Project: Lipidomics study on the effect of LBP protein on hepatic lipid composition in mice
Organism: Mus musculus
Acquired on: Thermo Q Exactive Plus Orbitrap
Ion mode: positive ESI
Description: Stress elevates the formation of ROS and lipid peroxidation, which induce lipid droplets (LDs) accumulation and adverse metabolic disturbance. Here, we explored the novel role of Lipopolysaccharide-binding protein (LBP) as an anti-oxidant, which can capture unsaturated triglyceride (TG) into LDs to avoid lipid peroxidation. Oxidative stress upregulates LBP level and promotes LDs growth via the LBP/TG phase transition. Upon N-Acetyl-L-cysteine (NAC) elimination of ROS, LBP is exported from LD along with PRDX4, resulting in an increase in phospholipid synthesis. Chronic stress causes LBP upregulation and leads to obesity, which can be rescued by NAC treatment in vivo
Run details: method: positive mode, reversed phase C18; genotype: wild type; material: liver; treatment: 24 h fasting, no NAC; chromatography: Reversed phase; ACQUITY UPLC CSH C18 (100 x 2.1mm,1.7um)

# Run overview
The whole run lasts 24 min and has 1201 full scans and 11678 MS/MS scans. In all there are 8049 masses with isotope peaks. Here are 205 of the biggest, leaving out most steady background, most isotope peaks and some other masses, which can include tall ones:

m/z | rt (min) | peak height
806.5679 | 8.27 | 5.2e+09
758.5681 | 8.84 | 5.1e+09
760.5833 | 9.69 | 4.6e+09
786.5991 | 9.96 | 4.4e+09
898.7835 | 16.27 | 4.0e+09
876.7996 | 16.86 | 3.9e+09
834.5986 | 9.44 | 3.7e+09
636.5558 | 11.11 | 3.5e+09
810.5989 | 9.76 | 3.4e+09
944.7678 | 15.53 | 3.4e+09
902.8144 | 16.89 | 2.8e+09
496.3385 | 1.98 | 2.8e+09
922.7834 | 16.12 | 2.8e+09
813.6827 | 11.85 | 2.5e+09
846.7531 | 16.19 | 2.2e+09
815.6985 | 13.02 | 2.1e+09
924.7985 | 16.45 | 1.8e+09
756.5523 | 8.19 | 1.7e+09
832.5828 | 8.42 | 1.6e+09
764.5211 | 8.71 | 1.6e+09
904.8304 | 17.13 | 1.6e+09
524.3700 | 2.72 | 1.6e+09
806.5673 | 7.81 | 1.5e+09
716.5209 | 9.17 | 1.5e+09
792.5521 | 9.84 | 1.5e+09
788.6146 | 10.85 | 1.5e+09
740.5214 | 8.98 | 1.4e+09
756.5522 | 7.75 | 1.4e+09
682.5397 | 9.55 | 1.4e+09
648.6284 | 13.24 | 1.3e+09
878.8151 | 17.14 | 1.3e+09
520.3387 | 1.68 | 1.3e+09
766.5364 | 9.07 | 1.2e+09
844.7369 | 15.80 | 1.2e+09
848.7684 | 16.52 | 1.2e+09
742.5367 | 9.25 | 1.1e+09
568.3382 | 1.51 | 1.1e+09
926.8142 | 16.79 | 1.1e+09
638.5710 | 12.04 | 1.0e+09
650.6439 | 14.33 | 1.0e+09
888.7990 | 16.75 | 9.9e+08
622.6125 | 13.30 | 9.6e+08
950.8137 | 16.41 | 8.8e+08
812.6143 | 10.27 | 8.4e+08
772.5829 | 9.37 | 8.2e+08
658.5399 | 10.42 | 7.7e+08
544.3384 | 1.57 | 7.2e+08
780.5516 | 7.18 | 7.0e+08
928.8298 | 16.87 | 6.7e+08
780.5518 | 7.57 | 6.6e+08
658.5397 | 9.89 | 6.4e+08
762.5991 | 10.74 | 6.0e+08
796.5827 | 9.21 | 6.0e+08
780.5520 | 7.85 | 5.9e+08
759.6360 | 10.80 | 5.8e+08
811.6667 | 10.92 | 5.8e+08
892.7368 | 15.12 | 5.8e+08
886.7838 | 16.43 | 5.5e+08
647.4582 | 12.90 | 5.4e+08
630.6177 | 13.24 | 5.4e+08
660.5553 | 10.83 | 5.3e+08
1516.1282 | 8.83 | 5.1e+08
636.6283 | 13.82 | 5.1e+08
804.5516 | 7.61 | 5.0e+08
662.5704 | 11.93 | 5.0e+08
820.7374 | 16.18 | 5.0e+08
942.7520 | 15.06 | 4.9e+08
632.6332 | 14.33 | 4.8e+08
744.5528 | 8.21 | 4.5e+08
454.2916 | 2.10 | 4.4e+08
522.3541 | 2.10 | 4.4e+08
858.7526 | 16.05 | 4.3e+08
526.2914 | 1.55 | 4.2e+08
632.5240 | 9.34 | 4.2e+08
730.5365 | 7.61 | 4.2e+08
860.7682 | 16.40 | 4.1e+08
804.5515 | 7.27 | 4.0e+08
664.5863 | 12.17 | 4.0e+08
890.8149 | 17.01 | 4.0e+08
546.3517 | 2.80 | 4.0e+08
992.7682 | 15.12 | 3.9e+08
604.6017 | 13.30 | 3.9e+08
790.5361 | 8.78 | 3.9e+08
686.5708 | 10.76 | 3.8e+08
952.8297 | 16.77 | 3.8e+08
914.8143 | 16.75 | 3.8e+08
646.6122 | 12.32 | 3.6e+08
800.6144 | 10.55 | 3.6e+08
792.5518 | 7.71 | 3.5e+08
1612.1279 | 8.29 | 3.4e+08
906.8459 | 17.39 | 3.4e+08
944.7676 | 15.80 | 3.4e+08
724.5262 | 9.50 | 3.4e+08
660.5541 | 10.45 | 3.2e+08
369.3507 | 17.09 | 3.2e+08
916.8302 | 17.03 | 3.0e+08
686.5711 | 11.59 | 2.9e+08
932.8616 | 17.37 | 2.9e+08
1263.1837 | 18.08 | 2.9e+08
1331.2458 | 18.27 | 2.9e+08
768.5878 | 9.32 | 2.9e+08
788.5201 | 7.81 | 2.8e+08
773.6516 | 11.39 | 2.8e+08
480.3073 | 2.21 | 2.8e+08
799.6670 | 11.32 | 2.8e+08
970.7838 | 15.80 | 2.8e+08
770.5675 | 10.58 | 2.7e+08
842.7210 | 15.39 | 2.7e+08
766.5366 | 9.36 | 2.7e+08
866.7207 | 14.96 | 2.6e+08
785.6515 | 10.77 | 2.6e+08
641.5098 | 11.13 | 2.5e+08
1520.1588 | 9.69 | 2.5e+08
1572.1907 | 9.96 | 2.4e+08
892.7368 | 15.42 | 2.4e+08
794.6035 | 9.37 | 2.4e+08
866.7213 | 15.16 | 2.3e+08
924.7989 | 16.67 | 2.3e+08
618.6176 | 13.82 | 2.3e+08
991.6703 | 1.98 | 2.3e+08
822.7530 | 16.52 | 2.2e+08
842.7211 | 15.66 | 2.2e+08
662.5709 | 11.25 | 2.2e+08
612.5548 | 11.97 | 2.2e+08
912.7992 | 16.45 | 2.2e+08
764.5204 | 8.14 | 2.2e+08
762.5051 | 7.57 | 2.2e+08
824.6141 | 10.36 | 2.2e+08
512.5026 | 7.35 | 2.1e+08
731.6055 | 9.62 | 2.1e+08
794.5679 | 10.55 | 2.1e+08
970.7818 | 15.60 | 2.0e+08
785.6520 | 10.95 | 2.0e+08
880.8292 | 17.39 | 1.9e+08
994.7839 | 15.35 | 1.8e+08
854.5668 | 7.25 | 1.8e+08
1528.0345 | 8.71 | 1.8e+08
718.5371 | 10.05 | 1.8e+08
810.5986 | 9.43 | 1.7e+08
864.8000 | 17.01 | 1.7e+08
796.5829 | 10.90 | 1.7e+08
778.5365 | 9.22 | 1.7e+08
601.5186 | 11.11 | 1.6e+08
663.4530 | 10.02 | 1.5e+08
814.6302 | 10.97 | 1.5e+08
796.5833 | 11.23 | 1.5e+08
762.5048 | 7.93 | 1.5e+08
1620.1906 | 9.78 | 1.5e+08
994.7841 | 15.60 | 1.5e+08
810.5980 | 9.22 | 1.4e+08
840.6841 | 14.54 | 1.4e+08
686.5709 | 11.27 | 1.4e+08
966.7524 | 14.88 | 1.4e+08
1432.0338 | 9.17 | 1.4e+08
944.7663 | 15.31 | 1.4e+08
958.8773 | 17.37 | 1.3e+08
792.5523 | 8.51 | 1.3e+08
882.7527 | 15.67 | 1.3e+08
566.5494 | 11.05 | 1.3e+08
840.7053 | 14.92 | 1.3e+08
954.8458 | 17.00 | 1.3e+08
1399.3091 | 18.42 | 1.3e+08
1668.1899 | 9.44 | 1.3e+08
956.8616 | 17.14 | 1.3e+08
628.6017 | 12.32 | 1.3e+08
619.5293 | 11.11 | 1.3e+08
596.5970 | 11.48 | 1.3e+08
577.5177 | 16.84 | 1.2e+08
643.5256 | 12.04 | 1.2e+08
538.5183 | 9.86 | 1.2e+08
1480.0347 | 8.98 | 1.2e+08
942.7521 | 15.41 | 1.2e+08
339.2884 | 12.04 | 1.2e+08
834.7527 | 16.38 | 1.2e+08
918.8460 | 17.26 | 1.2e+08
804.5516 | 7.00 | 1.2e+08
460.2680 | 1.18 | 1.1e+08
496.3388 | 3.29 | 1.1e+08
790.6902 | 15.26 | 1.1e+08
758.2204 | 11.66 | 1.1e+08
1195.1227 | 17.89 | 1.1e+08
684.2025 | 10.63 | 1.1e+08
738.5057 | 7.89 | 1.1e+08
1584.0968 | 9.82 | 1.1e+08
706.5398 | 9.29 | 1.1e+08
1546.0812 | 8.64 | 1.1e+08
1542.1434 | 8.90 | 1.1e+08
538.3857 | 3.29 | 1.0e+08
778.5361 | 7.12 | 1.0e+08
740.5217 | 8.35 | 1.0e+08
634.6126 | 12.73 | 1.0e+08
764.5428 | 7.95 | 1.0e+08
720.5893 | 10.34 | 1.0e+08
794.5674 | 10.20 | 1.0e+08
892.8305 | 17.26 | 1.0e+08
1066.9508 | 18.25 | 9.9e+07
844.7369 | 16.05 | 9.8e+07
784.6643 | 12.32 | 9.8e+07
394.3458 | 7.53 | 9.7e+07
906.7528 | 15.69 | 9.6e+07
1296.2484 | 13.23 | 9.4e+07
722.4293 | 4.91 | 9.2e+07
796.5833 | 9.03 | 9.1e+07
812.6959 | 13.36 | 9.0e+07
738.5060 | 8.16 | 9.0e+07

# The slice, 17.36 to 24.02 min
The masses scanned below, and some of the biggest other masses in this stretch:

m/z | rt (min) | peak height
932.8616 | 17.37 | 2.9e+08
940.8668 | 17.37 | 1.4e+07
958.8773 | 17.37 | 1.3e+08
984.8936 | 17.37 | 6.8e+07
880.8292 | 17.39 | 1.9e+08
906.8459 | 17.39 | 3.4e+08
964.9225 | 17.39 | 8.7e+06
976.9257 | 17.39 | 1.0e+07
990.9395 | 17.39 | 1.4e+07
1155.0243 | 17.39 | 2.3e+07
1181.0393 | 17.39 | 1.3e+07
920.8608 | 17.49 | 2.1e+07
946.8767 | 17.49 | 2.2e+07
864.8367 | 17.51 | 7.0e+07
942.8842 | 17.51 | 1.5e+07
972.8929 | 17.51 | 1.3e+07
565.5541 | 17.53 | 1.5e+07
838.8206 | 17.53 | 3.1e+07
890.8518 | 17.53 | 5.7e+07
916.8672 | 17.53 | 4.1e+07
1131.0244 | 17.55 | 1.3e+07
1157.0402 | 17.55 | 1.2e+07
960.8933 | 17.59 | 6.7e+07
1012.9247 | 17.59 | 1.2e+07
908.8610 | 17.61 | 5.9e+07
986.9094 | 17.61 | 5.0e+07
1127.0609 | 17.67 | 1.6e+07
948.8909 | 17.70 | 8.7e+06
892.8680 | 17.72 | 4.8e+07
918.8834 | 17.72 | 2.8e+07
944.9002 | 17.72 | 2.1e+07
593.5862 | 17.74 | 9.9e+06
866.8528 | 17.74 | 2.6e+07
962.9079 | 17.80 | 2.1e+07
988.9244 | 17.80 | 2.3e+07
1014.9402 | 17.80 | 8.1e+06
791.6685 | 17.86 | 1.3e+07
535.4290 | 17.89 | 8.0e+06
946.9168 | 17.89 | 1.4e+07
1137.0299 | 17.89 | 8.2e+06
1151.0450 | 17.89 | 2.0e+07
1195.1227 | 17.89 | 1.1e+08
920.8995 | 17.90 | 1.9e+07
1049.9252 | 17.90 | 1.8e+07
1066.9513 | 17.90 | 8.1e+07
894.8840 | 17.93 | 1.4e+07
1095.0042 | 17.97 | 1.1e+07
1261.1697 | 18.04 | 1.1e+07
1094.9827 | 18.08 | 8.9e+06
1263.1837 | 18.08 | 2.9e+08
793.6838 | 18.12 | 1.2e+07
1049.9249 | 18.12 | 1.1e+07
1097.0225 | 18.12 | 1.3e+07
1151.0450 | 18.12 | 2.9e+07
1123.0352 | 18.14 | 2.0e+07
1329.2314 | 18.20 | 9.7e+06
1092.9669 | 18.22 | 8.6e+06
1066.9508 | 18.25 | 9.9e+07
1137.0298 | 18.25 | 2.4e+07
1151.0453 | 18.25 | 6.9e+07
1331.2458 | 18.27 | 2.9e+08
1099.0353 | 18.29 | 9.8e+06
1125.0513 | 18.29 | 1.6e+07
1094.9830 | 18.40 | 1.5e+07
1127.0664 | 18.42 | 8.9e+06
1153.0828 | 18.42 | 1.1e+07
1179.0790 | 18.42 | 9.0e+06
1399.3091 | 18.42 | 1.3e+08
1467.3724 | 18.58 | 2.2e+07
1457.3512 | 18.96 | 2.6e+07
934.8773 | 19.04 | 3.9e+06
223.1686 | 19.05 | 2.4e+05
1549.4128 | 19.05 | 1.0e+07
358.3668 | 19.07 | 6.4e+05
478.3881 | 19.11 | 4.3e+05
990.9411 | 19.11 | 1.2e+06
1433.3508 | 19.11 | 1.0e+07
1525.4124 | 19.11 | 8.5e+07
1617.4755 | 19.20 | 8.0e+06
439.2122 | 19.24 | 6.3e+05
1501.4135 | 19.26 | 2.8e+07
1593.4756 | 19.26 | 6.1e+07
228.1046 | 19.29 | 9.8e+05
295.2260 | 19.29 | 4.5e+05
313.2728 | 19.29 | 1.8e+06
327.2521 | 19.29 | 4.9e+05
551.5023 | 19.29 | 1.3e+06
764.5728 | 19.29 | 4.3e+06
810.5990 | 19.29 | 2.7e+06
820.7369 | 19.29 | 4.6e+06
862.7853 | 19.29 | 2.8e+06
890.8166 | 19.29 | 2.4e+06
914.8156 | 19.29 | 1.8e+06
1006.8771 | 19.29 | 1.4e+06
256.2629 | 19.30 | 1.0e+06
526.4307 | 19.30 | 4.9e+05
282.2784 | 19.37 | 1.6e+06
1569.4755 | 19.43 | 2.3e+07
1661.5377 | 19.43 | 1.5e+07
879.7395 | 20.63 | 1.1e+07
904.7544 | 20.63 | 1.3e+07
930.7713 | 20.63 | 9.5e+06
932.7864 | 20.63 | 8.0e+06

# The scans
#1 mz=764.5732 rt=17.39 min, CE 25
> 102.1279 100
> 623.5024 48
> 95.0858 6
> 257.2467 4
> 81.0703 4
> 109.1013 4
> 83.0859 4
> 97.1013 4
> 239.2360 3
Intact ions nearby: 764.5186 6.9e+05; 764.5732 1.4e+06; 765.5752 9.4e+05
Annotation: Small ions: 102.1279 C6H16N+, 95.0858 C7H11+.

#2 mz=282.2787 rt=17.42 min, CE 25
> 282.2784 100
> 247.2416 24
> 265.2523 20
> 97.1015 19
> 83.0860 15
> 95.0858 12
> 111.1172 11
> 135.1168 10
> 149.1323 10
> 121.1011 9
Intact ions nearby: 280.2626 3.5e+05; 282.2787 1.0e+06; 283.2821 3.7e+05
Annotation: Tentatively the lipid FA 18:1 amide (C18H35NO, [M+H]+).
Assigned peaks:
83.0860 C6H11+
95.0858 C7H11+
97.1015 C7H13+
111.1172 C8H15+
121.1011 C9H13+
135.1168 C10H15+
149.1323 C11H17+
247.2416 C18H31+ loss of H2O + NH3
265.2523 C18H33O+ loss of NH3
282.2784 C18H36NO+ precursor

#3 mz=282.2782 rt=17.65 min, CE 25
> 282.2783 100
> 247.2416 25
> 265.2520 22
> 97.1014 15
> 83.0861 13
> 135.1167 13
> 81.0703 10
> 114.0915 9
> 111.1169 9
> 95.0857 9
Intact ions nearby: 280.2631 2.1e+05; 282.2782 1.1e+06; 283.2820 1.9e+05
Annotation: Tentatively the lipid FA 18:1 amide (C18H35NO, [M+H]+).
Assigned peaks:
81.0703 C6H9+
83.0861 C6H11+
95.0857 C7H11+
97.1014 C7H13+
111.1169 C8H15+
114.0915 C6H12NO+
135.1167 C10H15+
247.2416 C18H31+ loss of H2O + NH3
265.2520 C18H33O+ loss of NH3
282.2783 C18H36NO+ precursor

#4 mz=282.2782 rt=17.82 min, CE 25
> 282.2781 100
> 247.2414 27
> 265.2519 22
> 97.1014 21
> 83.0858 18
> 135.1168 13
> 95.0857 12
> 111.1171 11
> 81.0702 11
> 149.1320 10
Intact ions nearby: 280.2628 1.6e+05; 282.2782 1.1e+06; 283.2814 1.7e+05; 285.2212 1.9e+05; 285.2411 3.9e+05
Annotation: Tentatively the lipid FA 18:1 amide (C18H35NO, [M+H]+).
Assigned peaks:
81.0702 C6H9+
83.0858 C6H11+
95.0857 C7H11+
97.1014 C7H13+
111.1171 C8H15+
135.1168 C10H15+
149.1320 C11H17+
247.2414 C18H31+ loss of H2O + NH3
265.2519 C18H33O+ loss of NH3
282.2781 C18H36NO+ precursor

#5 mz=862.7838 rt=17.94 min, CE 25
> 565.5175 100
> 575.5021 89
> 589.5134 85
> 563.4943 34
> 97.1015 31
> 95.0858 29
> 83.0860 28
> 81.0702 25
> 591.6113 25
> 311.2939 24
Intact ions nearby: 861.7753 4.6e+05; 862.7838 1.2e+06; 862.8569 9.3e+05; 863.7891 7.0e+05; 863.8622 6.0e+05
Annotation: Composition C54H104NO6+; not identified further. Class: Glycerolipids. This scan alone may not settle the call.
Assigned peaks:
81.0702 C6H9+
83.0860 C6H11+
95.0858 C7H11+
97.1015 C7H13+
311.2939 C20H39O2+
563.4943 C35H65NO4+•
565.5175 C36H69O4+
575.5021 C37H67O4+
591.6113 C40H79O2+

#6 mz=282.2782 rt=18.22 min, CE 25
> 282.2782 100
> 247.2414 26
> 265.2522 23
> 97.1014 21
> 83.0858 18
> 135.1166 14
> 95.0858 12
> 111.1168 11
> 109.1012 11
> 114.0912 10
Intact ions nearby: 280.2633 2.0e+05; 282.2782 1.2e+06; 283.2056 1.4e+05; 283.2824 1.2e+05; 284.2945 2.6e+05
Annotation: Tentatively the lipid FA 18:1 amide (C18H35NO, [M+H]+).
Assigned peaks:
83.0858 C6H11+
95.0858 C7H11+
97.1014 C7H13+
109.1012 C8H13+
111.1168 C8H15+
114.0912 C6H12NO+
135.1166 C10H15+
247.2414 C18H31+ loss of H2O + NH3
265.2522 C18H33O+ loss of NH3
282.2782 C18H36NO+ precursor

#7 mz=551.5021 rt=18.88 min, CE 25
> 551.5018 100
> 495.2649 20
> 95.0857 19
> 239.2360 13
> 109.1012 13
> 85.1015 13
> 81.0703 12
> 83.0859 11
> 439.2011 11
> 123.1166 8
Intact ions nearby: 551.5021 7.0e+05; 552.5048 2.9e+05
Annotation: Composition C35H67O4+; not identified further. Class: Glycerolipids.
Assigned peaks:
81.0703 C6H9+
83.0859 C6H11+
85.1015 C6H13+
95.0857 C7H11+
109.1012 C8H13+
123.1166 C9H15+
551.5018 C35H67O4+ precursor

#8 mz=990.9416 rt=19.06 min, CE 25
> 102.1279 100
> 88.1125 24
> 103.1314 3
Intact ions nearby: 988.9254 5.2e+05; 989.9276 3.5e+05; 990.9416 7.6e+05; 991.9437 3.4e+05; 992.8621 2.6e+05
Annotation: Small ions: 102.1279 C6H16N+, 88.1125 C5H14N+.

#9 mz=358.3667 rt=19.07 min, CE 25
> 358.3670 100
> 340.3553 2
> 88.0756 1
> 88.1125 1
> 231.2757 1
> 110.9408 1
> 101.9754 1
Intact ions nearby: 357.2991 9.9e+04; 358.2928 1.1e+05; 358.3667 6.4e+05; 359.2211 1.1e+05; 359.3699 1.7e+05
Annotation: Tentative composition C22H48NO2+.

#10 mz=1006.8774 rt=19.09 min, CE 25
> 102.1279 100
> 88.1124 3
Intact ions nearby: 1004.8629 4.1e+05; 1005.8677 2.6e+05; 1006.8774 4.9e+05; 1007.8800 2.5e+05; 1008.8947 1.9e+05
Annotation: Tentative composition C63H117NNaO6+. Another ion of the same compound would help confirm this.
Assigned peaks:
102.1279 C6H16N+

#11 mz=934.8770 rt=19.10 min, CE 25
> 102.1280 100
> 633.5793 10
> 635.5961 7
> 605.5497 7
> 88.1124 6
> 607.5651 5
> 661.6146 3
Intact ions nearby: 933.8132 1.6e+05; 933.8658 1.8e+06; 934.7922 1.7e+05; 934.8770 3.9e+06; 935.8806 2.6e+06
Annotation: Composition C59H116NO6+; not identified further.
Assigned peaks:
605.5497 C39H73O4+
607.5651 C39H75O4+
635.5961 C41H79O4+

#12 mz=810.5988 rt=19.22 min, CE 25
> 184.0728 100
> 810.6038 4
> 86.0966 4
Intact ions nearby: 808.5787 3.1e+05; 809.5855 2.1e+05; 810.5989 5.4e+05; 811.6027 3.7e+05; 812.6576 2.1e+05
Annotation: C46H85NO8P+; most likely C46H84NO8P as [M+H]+. No structure assigned. Class: Glycerophospholipids.
Assigned peaks:
184.0728 C5H15NO4P+
810.6038 C46H85NO8P+ precursor

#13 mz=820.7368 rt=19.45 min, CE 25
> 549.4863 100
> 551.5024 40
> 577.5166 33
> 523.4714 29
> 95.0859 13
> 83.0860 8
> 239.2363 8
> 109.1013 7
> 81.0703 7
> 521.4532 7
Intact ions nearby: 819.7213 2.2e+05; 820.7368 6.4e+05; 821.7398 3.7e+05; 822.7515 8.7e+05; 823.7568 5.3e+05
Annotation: Tentative composition C51H98NO6+.
Assigned peaks:
81.0703 C6H9+
83.0860 C6H11+
95.0859 C7H11+
109.1013 C8H13+
239.2363 C16H31O+
523.4714 C33H63O4+
549.4863 C35H65O4+
551.5024 C35H67O4+

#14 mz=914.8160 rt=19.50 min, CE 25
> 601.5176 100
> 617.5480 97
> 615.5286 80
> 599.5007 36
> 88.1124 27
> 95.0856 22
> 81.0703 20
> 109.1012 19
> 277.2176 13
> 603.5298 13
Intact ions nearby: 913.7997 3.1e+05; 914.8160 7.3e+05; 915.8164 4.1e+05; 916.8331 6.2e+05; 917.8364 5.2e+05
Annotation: Composition C58H108NO6+; not identified further. Class: Glycerolipids.
Assigned peaks:
81.0703 C6H9+
95.0856 C7H11+
109.1012 C8H13+
277.2176 C18H29O2+
601.5176 C39H69O4+

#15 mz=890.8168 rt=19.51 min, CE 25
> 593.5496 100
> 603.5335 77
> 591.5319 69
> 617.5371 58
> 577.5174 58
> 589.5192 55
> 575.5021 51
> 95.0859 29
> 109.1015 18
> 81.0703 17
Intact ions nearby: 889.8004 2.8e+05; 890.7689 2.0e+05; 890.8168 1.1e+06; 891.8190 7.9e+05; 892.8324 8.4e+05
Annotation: Composition C56H108NO6+; not identified further. Class: Glycerolipids.
Assigned peaks:
81.0703 C6H9+
95.0859 C7H11+
109.1015 C8H13+
575.5021 C37H67O4+
577.5174 C37H69O4+
589.5192 C38H69O4+
593.5496 C38H73O4+
603.5335 C39H71O4+
617.5371 C39H71NO4+•

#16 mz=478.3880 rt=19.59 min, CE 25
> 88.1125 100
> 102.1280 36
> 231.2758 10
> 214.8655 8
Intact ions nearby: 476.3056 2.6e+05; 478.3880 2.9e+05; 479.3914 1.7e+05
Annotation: Composition C29H52NO4+; not identified further. Class: Steroids and steroid derivatives.
Assigned peaks:
88.1125 C5H14N+
102.1280 C6H16N+

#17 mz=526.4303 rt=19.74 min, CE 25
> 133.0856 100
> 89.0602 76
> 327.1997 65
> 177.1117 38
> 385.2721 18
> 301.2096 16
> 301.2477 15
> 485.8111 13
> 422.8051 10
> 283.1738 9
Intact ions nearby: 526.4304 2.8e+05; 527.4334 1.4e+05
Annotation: Tentative composition C27H60NO8+. This spectrum alone may not be enough to confirm it.
Chance of each structure for C27H56O8 [M+NH4]+:
13% CCCCCCCCCCCCCOCCOCCOCCOCCOCCOCCOCCO
10% CC(C)CCCCCCCCCCOCCOCCOCCOCCOCCOCCOCCO
77% other

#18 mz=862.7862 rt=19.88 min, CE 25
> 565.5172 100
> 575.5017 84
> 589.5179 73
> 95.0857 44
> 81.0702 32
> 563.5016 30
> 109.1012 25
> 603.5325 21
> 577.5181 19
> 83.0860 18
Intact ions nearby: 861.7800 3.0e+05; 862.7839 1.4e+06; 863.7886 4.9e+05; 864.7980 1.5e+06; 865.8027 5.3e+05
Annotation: Level 3: TG 51:2 | C54H100O6 | [M+NH4]+.
Assigned peaks:
81.0702 C6H9+
83.0860 C6H11+
95.0857 C7H11+
109.1012 C8H13+
575.5017 C37H67O4+
577.5181 C37H69O4+
589.5179 C38H69O4+

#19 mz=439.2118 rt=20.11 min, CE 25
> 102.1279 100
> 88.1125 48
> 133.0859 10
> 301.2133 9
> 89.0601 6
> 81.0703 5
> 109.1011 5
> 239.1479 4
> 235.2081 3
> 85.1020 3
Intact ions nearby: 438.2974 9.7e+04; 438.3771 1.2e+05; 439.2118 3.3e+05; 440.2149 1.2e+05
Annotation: Small ions: 102.1279 C6H16N+, 89.0601 C4H9O2+, 88.1125 C5H14N+.

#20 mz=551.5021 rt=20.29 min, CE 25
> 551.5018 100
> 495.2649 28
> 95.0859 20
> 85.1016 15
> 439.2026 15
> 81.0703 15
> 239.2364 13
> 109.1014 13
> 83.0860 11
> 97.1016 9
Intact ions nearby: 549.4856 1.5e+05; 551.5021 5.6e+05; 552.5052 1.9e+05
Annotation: Composition C35H67O4+; not identified further. Class: Glycerolipids.
Assigned peaks:
81.0703 C6H9+
83.0860 C6H11+
85.1016 C6H13+
95.0859 C7H11+
97.1016 C7H13+
109.1014 C8H13+
239.2364 C16H31O+
551.5018 C35H67O4+ precursor

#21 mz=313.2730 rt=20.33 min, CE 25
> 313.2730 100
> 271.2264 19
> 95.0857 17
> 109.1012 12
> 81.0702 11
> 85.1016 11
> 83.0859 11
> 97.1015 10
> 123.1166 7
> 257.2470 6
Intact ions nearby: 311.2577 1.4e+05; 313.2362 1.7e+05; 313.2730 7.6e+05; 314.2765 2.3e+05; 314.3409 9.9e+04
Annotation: Composition C19H37O3+; not identified further. May be an in-source fragment.
Assigned peaks:
81.0702 C6H9+
83.0859 C6H11+
85.1016 C6H13+
95.0857 C7H11+
97.1015 C7H13+
109.1012 C8H13+
123.1166 C9H15+
257.2470 C16H33O2+ loss of C3H4O
271.2264 C16H31O3+ loss of C3H6
313.2730 C19H37O3+ precursor

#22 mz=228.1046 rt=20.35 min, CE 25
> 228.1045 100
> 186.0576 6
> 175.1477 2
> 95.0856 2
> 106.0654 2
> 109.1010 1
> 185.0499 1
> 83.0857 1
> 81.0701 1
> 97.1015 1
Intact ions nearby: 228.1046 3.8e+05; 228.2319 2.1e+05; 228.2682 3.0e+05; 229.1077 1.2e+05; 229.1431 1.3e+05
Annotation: Precursor loses C3H6 to 186.0576. Small ions: 109.1010 C8H13+, 106.0654 C7H8N+, 97.1015 C7H13+, 95.0856 C7H11+, 83.0857 C6H11+, 81.0701 C6H9+. The spectrum may be mixed.

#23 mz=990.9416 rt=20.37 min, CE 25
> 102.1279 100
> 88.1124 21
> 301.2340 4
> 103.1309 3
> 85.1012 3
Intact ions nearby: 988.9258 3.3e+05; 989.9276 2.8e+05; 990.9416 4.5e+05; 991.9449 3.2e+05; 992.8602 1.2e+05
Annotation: Tentative composition C63H124NO6+. This scan alone may not settle the call.

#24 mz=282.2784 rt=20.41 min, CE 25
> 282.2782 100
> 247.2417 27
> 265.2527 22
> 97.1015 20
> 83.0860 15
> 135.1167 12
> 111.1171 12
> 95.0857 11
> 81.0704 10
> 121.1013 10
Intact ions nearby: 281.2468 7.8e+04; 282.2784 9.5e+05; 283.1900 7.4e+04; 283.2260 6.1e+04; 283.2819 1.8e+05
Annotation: Tentatively the lipid FA 18:1 amide (C18H35NO, [M+H]+).
Assigned peaks:
81.0704 C6H9+
83.0860 C6H11+
95.0857 C7H11+
97.1015 C7H13+
111.1171 C8H15+
121.1013 C9H13+
135.1167 C10H15+
247.2417 C18H31+ loss of H2O + NH3
265.2527 C18H33O+ loss of NH3
282.2782 C18H36NO+ precursor

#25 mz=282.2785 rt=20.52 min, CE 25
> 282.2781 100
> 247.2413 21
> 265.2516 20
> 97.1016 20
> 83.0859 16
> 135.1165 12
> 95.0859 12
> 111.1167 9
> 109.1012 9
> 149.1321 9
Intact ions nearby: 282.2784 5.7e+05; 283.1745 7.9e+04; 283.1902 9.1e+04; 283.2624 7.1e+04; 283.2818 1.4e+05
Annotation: Tentatively the lipid FA 18:1 amide (C18H35NO, [M+H]+).
Assigned peaks:
83.0859 C6H11+
95.0859 C7H11+
97.1016 C7H13+
109.1012 C8H13+
111.1167 C8H15+
135.1165 C10H15+
149.1321 C11H17+
247.2413 C18H31+ loss of H2O + NH3
282.2781 C18H36NO+ precursor

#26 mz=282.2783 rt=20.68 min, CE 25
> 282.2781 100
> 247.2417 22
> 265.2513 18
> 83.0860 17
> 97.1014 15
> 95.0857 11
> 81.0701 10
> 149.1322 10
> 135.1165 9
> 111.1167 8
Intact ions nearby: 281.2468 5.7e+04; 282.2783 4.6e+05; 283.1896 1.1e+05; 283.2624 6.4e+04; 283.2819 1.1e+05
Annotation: C18H36NO+; most likely C18H35NO as [M+H]+. No structure assigned. Class: Fatty Acyls.
Assigned peaks:
81.0701 C6H9+
83.0860 C6H11+
95.0857 C7H11+
97.1014 C7H13+
111.1167 C8H15+
135.1165 C10H15+
149.1322 C11H17+
247.2417 C18H31+ loss of H2O + NH3
282.2781 C18H36NO+ precursor

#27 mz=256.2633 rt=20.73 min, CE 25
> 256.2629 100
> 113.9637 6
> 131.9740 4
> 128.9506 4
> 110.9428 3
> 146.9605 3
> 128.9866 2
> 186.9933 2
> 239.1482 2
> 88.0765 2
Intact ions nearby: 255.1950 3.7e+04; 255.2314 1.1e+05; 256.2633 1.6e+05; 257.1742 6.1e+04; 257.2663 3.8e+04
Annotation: Composition C16H34NO+; not identified further. This scan alone may not settle the call.

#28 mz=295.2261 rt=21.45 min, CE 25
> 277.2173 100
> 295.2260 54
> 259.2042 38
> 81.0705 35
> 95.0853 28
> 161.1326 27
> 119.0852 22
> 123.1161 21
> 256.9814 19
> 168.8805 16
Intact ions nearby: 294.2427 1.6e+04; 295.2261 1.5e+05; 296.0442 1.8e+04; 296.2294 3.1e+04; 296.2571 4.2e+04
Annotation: Composition C18H31O3+; not identified further.
Assigned peaks:
81.0705 C6H9+
95.0853 C7H11+
119.0852 C9H11+
123.1161 C9H15+
161.1326 C12H17+
277.2173 C18H29O2+ loss of H2O
295.2260 C18H31O3+ precursor

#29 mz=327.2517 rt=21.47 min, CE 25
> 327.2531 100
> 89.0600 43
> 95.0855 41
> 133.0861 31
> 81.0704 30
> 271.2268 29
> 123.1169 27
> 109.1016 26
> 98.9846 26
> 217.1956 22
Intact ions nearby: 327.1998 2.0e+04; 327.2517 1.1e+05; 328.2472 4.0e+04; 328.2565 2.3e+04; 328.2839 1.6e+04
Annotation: Tentative composition C19H35O4+.
Assigned peaks:
81.0704 C6H9+
95.0855 C7H11+
109.1016 C8H13+
123.1169 C9H15+
217.1956 C16H25+
271.2268 C16H31O3+ loss of C3H4O
327.2531 C19H35O4+ precursor

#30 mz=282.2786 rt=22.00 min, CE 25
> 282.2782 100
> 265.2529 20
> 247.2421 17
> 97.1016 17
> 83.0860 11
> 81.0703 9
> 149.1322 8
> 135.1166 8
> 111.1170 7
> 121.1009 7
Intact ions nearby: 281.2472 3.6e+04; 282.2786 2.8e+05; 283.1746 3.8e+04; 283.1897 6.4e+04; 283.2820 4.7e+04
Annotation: Tentative: FA 18:1 amide (C18H35NO, [M+H]+). Class: fatty acid amide.
Assigned peaks:
83.0860 C6H11+
97.1016 C7H13+
111.1170 C8H15+
135.1166 C10H15+
149.1322 C11H17+
247.2421 C18H31+ loss of H2O + NH3
265.2529 C18H33O+ loss of NH3
282.2782 C18H36NO+ precursor

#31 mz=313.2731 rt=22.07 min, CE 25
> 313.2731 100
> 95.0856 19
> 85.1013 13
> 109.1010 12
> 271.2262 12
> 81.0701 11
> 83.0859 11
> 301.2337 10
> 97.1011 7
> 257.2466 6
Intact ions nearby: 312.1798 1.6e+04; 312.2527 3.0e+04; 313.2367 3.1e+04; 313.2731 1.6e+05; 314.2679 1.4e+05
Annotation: Composition C19H37O3+; not identified further. Class: Glycerolipids. May be an in-source fragment.
Assigned peaks:
81.0701 C6H9+
83.0859 C6H11+
85.1013 C6H13+
95.0856 C7H11+
97.1011 C7H13+
109.1010 C8H13+
271.2262 C16H31O3+ loss of C3H6
313.2731 C19H37O3+ precursor

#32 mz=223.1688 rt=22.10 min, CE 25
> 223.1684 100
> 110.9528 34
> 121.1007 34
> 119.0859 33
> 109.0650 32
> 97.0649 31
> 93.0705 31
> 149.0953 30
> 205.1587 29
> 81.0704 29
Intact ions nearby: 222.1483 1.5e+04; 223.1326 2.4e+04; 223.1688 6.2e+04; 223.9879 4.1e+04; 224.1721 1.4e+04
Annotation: Composition C14H23O2+; not identified further.
Chance of each structure for C14H22O2 [M+H]+:
17% Rishitin, C=C(C)C1CCC2=C(C1)C(C)C(O)C(O)C2
13% Kobusone, CC1(C)CC2C(=O)CCC3OC3(C)CCC21
9% C=C1CCC2C(CC2(C)C)C(=O)CCC1O
7% CC(C)C1CCC2(C)CCC(=O)C=C2C1O
54% other
Assigned peaks:
81.0704 C6H9+
93.0705 C7H9+
97.0649 C6H9O+
109.0650 C7H9O+
119.0859 C9H11+
121.1007 C9H13+
205.1587 C14H21O+ loss of H2O
223.1684 C14H23O2+ precursor

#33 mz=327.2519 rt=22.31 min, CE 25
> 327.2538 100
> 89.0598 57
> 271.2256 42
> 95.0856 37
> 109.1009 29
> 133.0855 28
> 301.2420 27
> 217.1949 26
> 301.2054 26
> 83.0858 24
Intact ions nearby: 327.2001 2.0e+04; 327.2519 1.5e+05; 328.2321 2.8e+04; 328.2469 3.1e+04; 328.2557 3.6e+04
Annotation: Composition C19H35O4+; not identified further.
Assigned peaks:
83.0858 C6H11+
95.0856 C7H11+
109.1009 C8H13+
217.1949 C16H25+
327.2538 C19H35O4+ precursor

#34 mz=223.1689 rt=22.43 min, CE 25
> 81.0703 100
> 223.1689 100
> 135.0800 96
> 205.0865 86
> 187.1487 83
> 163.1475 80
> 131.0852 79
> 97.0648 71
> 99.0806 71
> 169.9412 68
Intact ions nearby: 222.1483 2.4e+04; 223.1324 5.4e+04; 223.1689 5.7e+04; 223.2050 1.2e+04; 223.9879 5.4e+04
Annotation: Composition C14H23O2+; not identified further.
Assigned peaks:
81.0703 C6H9+
97.0648 C6H9O+
99.0806 C6H11O+
135.0800 C9H11O+ loss of C5H12O
163.1475 C12H19+ loss of C2H4O2
187.1487 C14H19+ loss of 2 H2O
223.1689 C14H23O2+ precursor

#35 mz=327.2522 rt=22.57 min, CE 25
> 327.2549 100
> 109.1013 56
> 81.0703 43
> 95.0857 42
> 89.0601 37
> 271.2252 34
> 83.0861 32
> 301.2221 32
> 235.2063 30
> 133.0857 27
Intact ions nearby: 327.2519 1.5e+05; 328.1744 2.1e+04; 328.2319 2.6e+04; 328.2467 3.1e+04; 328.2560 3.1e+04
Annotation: Composition C19H35O4+; not identified further.
Assigned peaks:
81.0703 C6H9+
83.0861 C6H11+
95.0857 C7H11+
109.1013 C8H13+
235.2063 C16H27O+ loss of C3H8O3
327.2549 C19H35O4+ precursor

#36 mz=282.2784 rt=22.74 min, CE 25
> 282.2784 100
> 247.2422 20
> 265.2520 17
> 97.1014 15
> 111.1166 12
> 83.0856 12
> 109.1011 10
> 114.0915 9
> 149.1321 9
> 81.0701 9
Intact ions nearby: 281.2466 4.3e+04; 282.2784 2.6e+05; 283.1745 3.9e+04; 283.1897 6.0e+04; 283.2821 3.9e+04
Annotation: [M+H]+ of C18H35NO. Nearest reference: FA 18:1 amide; the fit is partial. Compound class: fatty acid amide.
Assigned peaks:
81.0701 C6H9+
83.0856 C6H11+
97.1014 C7H13+
109.1011 C8H13+
111.1166 C8H15+
114.0915 C6H12NO+
149.1321 C11H17+
247.2422 C18H31+ loss of H2O + NH3
265.2520 C18H33O+ loss of NH3
282.2784 C18H36NO+ precursor

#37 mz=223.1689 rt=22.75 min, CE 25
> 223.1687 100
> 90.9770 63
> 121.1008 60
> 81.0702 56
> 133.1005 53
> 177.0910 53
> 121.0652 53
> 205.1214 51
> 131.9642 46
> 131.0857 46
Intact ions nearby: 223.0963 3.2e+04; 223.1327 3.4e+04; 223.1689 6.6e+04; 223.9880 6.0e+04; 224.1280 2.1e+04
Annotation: Tentative composition C14H23O2+. The spectrum may be mixed.

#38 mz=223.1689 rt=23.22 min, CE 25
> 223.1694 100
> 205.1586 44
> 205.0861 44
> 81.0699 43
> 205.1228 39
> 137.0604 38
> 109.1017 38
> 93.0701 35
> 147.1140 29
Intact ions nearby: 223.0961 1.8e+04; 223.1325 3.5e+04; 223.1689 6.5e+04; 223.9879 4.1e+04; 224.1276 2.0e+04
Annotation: Composition C14H23O2+; not identified further.
Chance of each structure for C14H22O2 [M+H]+:
11% 3,7,10-trimethyl-2-oxatricyclo[5.4.1.04,12]dodec-9-en-4-ol, CC1=CCC2(C)CCC3(O)C(C)OC(C1)C23
9% 15-oxatetracyclo[7.5.1.01,11.03,7]pentadecan-9-ol, OC12CC3CCCC3CC3(CCCC3C1)O2
6% CC1(C)OC23CC1CCC2CCC=C3CO
74% other
Assigned peaks:
81.0699 C6H9+
93.0701 C7H9+
109.1017 C8H13+
137.0604 C8H9O2+ loss of C6H14
205.1586 C14H21O+ loss of H2O
223.1694 C14H23O2+ precursor

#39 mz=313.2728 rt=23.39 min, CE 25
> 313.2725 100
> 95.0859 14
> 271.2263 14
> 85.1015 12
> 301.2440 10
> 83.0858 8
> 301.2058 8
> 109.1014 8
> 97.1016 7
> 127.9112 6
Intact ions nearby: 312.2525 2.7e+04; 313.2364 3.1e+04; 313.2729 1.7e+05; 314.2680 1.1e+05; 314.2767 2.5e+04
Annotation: Composition C19H37O3+; not identified further. May be an in-source fragment.
Assigned peaks:
83.0858 C6H11+
85.1015 C6H13+
95.0859 C7H11+
97.1016 C7H13+
109.1014 C8H13+
271.2263 C16H31O3+ loss of C3H6
313.2725 C19H37O3+ precursor

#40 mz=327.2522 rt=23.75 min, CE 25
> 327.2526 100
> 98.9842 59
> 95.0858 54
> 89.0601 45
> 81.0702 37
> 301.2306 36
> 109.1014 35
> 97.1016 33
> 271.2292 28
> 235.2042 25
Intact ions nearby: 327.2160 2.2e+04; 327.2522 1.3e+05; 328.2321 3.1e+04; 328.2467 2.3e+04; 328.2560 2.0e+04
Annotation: Tentative composition C19H35O4+.
Assigned peaks:
81.0702 C6H9+
95.0858 C7H11+
97.1016 C7H13+
109.1014 C8H13+
327.2526 C19H35O4+ precursor

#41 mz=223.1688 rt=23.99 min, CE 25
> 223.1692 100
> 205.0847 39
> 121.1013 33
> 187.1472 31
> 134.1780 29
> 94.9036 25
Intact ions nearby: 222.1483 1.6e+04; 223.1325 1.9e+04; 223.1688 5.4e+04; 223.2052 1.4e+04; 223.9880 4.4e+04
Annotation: Composition C14H23O2+; not identified further. This scan alone may not settle the call.

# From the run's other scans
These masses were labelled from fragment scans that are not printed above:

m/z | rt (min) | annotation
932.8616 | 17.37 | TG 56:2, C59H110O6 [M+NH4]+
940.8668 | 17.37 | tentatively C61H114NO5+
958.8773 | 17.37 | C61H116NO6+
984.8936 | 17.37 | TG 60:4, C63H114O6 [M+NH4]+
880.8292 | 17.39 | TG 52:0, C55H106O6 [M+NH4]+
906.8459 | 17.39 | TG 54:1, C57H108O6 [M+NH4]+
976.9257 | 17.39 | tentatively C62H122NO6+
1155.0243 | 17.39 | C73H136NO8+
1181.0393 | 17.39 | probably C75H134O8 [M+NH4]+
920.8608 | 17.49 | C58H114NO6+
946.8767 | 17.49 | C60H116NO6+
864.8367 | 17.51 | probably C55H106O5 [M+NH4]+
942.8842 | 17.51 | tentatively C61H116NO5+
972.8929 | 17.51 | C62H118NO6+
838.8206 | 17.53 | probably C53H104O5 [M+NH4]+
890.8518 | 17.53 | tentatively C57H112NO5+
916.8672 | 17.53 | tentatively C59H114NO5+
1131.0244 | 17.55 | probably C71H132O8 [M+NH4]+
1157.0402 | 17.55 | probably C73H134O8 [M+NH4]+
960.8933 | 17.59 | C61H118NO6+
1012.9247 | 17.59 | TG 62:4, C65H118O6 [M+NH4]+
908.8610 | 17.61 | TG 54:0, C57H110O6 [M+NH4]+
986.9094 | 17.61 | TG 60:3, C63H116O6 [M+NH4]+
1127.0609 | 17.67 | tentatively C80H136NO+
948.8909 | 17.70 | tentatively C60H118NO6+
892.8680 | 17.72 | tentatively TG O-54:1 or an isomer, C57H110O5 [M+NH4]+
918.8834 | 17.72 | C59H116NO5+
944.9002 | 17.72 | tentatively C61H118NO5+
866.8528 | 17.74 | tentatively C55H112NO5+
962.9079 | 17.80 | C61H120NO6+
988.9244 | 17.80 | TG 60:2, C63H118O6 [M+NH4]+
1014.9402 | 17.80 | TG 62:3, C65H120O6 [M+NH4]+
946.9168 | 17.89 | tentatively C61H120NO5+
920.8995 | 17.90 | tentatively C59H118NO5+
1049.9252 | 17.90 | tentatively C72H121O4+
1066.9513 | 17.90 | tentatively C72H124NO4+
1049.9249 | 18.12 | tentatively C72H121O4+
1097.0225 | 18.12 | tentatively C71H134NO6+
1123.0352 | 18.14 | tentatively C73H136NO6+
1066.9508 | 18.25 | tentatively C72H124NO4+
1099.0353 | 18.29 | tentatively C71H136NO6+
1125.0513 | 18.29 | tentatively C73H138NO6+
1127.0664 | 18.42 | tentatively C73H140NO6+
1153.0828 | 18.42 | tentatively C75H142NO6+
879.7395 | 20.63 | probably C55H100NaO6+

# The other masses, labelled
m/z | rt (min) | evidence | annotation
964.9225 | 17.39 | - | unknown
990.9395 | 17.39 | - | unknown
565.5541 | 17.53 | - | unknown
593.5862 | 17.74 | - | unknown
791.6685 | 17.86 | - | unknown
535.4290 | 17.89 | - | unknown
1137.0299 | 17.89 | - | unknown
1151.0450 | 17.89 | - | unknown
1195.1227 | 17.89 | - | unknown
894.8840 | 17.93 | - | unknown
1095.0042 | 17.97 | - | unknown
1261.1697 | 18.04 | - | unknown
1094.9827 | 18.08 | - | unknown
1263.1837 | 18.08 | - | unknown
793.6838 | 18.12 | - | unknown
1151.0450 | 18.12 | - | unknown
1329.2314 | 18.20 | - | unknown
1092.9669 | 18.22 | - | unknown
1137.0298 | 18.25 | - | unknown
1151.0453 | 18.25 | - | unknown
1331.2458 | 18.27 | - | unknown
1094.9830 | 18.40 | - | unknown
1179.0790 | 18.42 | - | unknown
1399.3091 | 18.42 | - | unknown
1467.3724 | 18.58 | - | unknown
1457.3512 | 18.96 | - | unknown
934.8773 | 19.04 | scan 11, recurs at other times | C59H116NO6+ (perhaps background, or a peak's tail)
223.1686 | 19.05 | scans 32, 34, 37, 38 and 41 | C14H23O2+
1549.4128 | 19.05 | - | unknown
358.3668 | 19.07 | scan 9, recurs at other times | tentatively C22H48NO2+ (perhaps background, or a peak's tail)
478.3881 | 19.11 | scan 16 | C29H52NO4+
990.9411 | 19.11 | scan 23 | tentatively C63H124NO6+
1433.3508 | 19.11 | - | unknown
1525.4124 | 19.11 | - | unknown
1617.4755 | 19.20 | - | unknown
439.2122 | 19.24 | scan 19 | unknown
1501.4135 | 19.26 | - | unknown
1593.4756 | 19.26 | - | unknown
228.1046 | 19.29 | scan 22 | unknown
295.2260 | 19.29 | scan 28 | C18H31O3+
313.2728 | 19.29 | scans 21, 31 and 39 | C19H37O3+
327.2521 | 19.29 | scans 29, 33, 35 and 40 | tentatively C19H35O4+
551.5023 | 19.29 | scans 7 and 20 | C35H67O4+
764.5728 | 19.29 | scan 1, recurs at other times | unknown (perhaps background, or a peak's tail)
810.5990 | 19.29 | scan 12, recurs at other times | probably C46H84NO8P [M+H]+ (perhaps background, or a peak's tail)
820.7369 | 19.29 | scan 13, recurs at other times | tentatively C51H98NO6+ (perhaps background, or a peak's tail)
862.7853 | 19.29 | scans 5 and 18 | TG 51:2, C54H100O6 [M+NH4]+
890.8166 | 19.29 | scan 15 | C56H108NO6+
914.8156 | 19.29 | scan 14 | C58H108NO6+
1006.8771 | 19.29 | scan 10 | tentatively C63H117NNaO6+
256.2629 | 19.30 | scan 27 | probably C16H34NO+
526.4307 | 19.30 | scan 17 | tentatively C27H60NO8+
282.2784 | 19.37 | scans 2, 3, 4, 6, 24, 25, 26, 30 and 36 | tentatively FA 18:1 amide, C18H35NO [M+H]+, usually a lab contaminant
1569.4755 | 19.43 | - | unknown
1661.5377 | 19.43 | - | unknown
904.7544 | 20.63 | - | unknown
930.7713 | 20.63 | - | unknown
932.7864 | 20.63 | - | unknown